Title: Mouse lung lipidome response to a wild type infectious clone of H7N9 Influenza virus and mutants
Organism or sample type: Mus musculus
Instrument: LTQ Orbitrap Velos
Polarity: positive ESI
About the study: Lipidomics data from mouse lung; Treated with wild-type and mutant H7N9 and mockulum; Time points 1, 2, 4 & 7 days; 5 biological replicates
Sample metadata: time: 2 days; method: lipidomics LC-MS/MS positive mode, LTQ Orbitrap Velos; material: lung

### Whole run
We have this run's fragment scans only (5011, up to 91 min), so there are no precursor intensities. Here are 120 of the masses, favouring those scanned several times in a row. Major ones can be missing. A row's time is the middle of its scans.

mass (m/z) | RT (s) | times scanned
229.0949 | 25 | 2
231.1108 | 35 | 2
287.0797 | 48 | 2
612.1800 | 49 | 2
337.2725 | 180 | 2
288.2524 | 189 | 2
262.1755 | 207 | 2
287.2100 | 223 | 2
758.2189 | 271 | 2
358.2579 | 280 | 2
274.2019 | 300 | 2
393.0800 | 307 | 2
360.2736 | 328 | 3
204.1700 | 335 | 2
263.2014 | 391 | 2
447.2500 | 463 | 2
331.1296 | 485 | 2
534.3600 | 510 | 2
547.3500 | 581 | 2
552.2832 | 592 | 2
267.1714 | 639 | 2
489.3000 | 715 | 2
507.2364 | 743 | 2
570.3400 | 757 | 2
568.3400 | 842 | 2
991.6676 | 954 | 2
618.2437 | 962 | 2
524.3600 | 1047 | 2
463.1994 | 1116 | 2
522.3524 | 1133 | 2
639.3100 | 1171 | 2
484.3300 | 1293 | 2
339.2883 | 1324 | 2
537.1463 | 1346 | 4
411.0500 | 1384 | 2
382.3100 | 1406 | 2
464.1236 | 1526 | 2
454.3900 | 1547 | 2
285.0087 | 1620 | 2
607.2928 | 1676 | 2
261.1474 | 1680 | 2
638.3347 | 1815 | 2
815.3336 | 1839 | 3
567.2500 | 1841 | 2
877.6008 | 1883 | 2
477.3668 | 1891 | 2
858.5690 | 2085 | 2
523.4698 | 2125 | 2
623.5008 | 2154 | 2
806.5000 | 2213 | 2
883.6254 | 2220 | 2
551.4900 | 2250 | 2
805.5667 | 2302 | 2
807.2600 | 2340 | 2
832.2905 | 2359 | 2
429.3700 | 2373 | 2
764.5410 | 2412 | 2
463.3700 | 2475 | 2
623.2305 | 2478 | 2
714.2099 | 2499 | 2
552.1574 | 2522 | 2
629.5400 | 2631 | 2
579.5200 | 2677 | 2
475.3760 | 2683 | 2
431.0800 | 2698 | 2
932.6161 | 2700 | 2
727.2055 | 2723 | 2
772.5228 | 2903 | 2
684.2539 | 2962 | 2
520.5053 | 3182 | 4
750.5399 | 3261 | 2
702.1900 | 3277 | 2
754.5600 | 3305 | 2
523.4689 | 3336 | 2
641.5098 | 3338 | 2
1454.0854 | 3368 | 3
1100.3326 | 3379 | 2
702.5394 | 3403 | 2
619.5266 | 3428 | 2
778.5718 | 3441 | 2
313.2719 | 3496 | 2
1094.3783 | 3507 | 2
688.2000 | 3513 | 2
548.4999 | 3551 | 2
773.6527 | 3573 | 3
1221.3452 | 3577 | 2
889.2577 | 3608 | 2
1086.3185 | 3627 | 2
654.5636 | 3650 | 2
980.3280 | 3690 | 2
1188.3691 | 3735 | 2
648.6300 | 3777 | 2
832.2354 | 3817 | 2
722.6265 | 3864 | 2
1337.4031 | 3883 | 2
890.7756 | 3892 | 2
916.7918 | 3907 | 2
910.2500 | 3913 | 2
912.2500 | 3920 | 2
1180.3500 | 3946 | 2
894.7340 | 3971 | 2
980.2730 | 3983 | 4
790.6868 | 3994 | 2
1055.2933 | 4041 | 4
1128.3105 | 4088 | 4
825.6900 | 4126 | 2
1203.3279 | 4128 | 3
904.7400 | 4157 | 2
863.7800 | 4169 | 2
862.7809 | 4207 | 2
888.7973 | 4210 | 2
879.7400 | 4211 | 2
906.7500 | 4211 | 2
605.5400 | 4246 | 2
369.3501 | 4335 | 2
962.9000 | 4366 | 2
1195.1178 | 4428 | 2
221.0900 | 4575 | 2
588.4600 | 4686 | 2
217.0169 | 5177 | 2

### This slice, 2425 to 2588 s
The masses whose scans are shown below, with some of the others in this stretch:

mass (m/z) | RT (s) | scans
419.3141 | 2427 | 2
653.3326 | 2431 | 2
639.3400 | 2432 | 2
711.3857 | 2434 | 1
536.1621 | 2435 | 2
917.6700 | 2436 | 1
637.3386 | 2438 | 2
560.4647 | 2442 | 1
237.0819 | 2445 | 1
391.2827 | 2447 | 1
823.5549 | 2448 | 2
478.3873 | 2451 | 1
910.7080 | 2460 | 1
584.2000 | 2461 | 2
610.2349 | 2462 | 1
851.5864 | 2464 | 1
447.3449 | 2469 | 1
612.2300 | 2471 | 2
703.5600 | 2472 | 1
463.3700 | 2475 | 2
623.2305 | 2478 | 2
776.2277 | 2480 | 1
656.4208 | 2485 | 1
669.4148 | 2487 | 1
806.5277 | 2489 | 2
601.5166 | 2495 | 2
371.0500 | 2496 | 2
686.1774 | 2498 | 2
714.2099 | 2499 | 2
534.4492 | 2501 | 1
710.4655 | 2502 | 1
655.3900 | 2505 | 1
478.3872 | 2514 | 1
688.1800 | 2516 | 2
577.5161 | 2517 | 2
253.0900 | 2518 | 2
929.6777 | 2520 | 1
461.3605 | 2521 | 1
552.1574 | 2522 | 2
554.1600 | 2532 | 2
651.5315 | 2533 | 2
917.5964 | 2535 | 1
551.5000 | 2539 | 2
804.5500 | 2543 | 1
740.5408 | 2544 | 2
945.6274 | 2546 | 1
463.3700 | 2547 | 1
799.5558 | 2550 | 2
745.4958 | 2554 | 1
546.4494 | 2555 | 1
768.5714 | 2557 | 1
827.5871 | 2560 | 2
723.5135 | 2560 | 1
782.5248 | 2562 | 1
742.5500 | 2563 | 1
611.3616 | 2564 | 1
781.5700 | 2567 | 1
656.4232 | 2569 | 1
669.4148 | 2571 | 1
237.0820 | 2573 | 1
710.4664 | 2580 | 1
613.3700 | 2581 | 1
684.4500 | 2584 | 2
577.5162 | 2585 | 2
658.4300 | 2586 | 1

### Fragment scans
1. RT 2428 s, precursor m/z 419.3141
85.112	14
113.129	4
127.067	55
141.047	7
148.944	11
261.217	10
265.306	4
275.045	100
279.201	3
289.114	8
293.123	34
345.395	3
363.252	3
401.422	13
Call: Composition C26H43O4+; not identified further. A better scan would help confirm this. Some main peaks are unassigned, so the spectrum may be mixed.

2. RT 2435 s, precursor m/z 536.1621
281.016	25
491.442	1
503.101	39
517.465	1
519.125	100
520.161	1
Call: Likely siloxane background ion. A better scan would help confirm this.

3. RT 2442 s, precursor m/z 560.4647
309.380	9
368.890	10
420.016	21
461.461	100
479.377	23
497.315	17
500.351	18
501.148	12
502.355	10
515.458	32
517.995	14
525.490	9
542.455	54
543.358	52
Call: Tentative composition C35H62NO4+.

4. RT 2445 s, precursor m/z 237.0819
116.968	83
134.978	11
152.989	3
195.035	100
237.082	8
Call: Likely inorganic or metal-containing ion.

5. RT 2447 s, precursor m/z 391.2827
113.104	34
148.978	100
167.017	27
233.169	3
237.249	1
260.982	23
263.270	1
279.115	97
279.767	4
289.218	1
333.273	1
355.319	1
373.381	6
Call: Tentative composition C24H39O4+. A better scan would help confirm this. Some main peaks are unassigned, so the spectrum may be mixed.

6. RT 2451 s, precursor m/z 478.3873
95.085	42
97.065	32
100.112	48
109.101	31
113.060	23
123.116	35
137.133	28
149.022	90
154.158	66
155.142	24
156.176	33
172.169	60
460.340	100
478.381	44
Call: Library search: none. Formula: undetermined. Small ions: 154.158 C10H20N+, 137.133 C10H17+, 123.116 C9H15+, 113.060 C6H9O2+, 109.101 C8H13+, 100.112 C6H14N+, 97.065 C6H9O+, 95.085 C7H11+.

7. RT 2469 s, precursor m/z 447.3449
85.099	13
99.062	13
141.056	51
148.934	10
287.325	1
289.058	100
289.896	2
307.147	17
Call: Tentative composition C28H47O4+. Some main peaks are unassigned, so the spectrum may be mixed.

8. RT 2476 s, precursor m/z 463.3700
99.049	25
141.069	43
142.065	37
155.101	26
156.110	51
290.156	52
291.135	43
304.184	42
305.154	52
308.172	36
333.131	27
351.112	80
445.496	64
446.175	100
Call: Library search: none. Formula: undetermined. Small ions: 142.065 C10H8N+, 141.069 C11H9+.

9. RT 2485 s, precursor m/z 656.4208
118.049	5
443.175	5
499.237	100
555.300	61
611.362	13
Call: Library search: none. Formula candidates: C31H62NO13+ 0.23. Losses from the precursor: C2H7N to 611.362. Small ions: 118.049 C4H8NO3+.

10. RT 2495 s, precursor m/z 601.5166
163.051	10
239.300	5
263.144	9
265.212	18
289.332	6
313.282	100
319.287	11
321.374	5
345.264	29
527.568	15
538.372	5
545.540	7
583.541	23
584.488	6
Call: Tentative composition C39H69O4+. A better scan would help confirm this. Some main peaks are unassigned, so the spectrum may be mixed.

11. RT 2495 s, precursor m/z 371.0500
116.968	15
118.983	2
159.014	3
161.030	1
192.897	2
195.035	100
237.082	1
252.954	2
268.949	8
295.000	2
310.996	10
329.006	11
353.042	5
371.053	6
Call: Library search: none. Formula candidates: C15H16FN2O4S2+ 0.36.

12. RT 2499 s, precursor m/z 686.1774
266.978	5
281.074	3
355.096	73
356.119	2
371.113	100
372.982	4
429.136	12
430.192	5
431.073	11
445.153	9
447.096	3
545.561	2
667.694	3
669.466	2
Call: Likely siloxane background ion. A better scan would help confirm this.

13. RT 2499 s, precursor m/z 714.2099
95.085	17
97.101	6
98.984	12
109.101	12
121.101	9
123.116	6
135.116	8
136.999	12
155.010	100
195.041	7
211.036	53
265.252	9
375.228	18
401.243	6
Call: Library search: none. Formula: undetermined. Small ions: 135.116 C10H15+, 123.116 C9H15+, 121.101 C9H13+, 109.101 C8H13+, 97.101 C7H13+, 95.085 C7H11+.

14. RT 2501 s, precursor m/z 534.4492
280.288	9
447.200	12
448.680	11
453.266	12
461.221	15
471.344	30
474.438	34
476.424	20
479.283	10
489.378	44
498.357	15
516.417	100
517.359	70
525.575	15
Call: Tentative composition C33H60NO4+.

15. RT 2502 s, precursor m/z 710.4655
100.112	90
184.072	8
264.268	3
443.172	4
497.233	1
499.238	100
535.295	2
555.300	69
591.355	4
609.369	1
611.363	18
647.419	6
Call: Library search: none. Formula candidates: C35H68NO13+ 0.53. Under C35H68NO13+: fragment formulas: 611.363 C29H55O13+, 555.300 C25H47O13+, 499.238 C21H39O13+.

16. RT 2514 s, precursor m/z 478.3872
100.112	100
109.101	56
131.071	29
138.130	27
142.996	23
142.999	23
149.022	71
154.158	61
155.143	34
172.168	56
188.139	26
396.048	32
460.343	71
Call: Tentative composition C29H52NO4+.
Peak assignments: 100.112: C6H14N+ | 109.101: C8H13+ | 149.022: C8H5O3+ | 154.158: C10H20N+ | 155.143: C10H19O+ | 172.168: C10H22NO+

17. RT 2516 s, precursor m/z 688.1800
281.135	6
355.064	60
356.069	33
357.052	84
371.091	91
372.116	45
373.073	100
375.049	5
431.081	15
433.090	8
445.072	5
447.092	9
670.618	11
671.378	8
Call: Likely siloxane background ion. A better scan would help confirm this.

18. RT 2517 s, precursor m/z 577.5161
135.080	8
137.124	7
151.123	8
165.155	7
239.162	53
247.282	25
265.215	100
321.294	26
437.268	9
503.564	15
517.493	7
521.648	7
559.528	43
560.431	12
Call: Tentative composition C37H69O4+.

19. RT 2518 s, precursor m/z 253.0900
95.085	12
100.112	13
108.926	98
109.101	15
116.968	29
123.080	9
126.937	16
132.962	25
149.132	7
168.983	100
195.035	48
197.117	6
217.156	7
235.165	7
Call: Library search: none. Formula: undetermined. Small ions: 149.132 C11H17+, 123.080 C8H11O+, 109.101 C8H13+, 95.085 C7H11+.

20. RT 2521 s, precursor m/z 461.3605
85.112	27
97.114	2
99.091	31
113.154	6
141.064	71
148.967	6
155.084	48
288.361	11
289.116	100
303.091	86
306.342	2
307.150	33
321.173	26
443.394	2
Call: Tentative composition C29H49O4+. This ion alone may not settle the call. Some main peaks are unassigned, so the spectrum may be mixed.

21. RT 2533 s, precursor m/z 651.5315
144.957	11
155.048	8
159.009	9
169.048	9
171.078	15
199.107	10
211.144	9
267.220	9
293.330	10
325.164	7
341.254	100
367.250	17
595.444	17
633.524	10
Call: Composition C43H71O4+; not identified further. A better scan would help confirm this. Some main peaks are unassigned, so the spectrum may be mixed.

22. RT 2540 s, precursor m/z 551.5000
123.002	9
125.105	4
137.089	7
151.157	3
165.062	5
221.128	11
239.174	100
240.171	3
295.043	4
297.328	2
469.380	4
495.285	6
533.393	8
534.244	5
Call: Composition C35H67O4+; not identified further. A better scan would help confirm this.

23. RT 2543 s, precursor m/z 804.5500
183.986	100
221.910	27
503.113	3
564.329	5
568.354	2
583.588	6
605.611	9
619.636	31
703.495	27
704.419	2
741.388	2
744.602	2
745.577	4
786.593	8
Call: Tentative composition C46H79NO8P+. Some main peaks are unassigned, so the spectrum may be mixed.

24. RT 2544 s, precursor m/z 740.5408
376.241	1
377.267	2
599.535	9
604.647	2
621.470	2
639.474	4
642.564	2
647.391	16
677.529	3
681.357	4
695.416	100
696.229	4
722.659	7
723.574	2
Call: Tentative composition C38H79NO10P+. This ion alone may not settle the call. Some main peaks are unassigned, so the spectrum may be mixed.

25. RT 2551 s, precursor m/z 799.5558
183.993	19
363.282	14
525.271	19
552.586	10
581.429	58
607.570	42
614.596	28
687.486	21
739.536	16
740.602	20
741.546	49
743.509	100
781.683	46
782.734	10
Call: Tentative composition C43H80N2O9P+. This ion alone may not settle the call.

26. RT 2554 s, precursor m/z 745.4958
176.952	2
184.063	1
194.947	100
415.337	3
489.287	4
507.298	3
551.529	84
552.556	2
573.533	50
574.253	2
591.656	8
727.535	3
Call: Tentative composition C38H75NaO10P+. Likely class: Glycerophospholipids. A better scan would help confirm this.
Peak assignments: 573.533: C35H74O3P+

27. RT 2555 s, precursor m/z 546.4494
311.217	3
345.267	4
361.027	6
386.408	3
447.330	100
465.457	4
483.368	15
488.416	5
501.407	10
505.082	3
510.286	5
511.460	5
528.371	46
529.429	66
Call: Tentative composition C34H60NO4+.

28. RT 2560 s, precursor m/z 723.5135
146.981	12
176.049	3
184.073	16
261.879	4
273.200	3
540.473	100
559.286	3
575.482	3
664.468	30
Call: Tentative composition C38H76O10P+. This ion alone may not settle the call.

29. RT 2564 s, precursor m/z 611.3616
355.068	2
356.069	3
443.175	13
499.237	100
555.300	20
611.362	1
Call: Tentative composition C40H52O3P+. Likely class: Benzene and substituted derivatives.
Possible structures for C40H51O3P [M+H]+ (probability): CC(C)(C)c1ccc(OP(Oc2ccc(-c3ccccc3)cc2)Oc2ccc(C(C)(C)C)cc2C(C)(C)C)c(C(C)(C)C)c1 (in silico): 10% | other: 90%
Peak assignments: 443.175: C28H28O3P+ | 499.237: C32H36O3P+ | 555.300: C36H44O3P+ (loss of C4H8) | 611.362: C40H52O3P+ (precursor)

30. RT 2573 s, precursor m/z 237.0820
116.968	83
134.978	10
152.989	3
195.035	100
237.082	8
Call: Likely inorganic or metal-containing ion.

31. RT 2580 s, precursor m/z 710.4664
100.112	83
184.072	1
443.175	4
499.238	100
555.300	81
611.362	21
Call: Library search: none. Formula candidates: C35H68NO13+ 0.50. Under C35H68NO13+: assigned product ions: 611.362 C29H55O13+, 555.300 C25H47O13+, 499.238 C21H39O13+, 443.175 C17H31O13+.

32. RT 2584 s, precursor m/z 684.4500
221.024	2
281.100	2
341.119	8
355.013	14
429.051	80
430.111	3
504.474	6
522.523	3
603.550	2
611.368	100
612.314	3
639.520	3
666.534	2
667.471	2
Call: Likely siloxane background ion. A better scan would help confirm this.

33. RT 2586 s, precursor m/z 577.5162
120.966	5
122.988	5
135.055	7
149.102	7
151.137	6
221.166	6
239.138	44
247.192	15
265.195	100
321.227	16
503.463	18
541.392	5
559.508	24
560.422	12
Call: Tentative composition C37H69O4+.
Peak assignments: 265.195: C20H25+ | 559.508: C37H67O3+ (loss of H2O)

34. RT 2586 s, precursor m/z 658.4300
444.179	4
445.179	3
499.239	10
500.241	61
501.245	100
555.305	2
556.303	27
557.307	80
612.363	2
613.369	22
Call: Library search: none. Formula candidates: C38H60NO8+ 0.24.

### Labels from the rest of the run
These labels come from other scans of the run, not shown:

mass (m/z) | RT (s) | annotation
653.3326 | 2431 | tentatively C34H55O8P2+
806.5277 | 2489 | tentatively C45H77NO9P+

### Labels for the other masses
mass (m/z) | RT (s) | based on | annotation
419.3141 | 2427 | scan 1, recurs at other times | probably C26H43O4+ (the spectrum may be mixed) (perhaps background, or a peak's tail)
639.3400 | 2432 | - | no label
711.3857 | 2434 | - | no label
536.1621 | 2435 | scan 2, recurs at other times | probably a siloxane background ion (perhaps background, or a peak's tail)
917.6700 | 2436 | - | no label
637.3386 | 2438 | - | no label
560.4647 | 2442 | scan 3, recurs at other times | tentatively C35H62NO4+ (perhaps background, or a peak's tail)
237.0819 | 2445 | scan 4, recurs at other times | probably an inorganic or metal-containing ion (perhaps background, or a peak's tail)
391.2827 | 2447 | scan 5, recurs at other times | tentatively C24H39O4+ (the spectrum may be mixed) (perhaps background, or a peak's tail)
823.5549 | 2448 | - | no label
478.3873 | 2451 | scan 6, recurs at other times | no label (perhaps background, or a peak's tail)
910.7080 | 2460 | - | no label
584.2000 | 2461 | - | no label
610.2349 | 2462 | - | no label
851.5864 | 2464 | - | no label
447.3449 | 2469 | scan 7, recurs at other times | tentatively C28H47O4+ (the spectrum may be mixed) (perhaps background, or a peak's tail)
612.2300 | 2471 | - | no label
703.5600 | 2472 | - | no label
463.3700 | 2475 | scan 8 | no label
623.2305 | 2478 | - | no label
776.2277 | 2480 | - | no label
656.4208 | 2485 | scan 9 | no label
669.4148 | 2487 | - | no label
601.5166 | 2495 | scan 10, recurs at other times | tentatively C39H69O4+ (the spectrum may be mixed) (perhaps background, or a peak's tail)
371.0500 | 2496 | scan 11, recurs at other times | no label (perhaps background, or a peak's tail)
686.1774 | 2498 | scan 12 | probably a siloxane background ion
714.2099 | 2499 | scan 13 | no label
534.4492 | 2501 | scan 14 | tentatively C33H60NO4+
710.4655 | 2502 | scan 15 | no label
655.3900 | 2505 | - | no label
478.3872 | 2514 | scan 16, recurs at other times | tentatively C29H52NO4+ (perhaps background, or a peak's tail)
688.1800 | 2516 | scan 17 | probably a siloxane background ion
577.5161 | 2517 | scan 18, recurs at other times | tentatively C37H69O4+ (perhaps background, or a peak's tail)
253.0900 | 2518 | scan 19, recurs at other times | no label (perhaps background, or a peak's tail)
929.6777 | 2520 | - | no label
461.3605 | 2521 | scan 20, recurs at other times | tentatively C29H49O4+ (the spectrum may be mixed) (perhaps background, or a peak's tail)
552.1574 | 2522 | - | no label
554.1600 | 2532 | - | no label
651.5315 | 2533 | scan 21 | probably C43H71O4+ (the spectrum may be mixed)
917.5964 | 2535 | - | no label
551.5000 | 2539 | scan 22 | probably C35H67O4+
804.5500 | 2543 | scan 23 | tentatively C46H79NO8P+ (the spectrum may be mixed)
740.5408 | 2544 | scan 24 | tentatively C38H79NO10P+ (the spectrum may be mixed)
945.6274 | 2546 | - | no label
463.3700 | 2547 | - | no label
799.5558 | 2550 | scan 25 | tentatively C43H80N2O9P+
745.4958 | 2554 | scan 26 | tentatively C38H75NaO10P+
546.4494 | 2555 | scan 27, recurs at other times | tentatively C34H60NO4+ (perhaps background, or a peak's tail)
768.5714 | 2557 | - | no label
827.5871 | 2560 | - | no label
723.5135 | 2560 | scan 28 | tentatively C38H76O10P+
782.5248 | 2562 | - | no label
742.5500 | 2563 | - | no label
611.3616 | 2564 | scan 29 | tentatively C40H52O3P+
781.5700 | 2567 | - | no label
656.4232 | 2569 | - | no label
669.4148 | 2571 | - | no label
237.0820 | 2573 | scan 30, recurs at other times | probably an inorganic or metal-containing ion (perhaps background, or a peak's tail)
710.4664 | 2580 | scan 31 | no label
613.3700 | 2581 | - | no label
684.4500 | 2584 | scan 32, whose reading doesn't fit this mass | no label
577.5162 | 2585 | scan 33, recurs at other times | tentatively C37H69O4+ (perhaps background, or a peak's tail)
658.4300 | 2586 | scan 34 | no label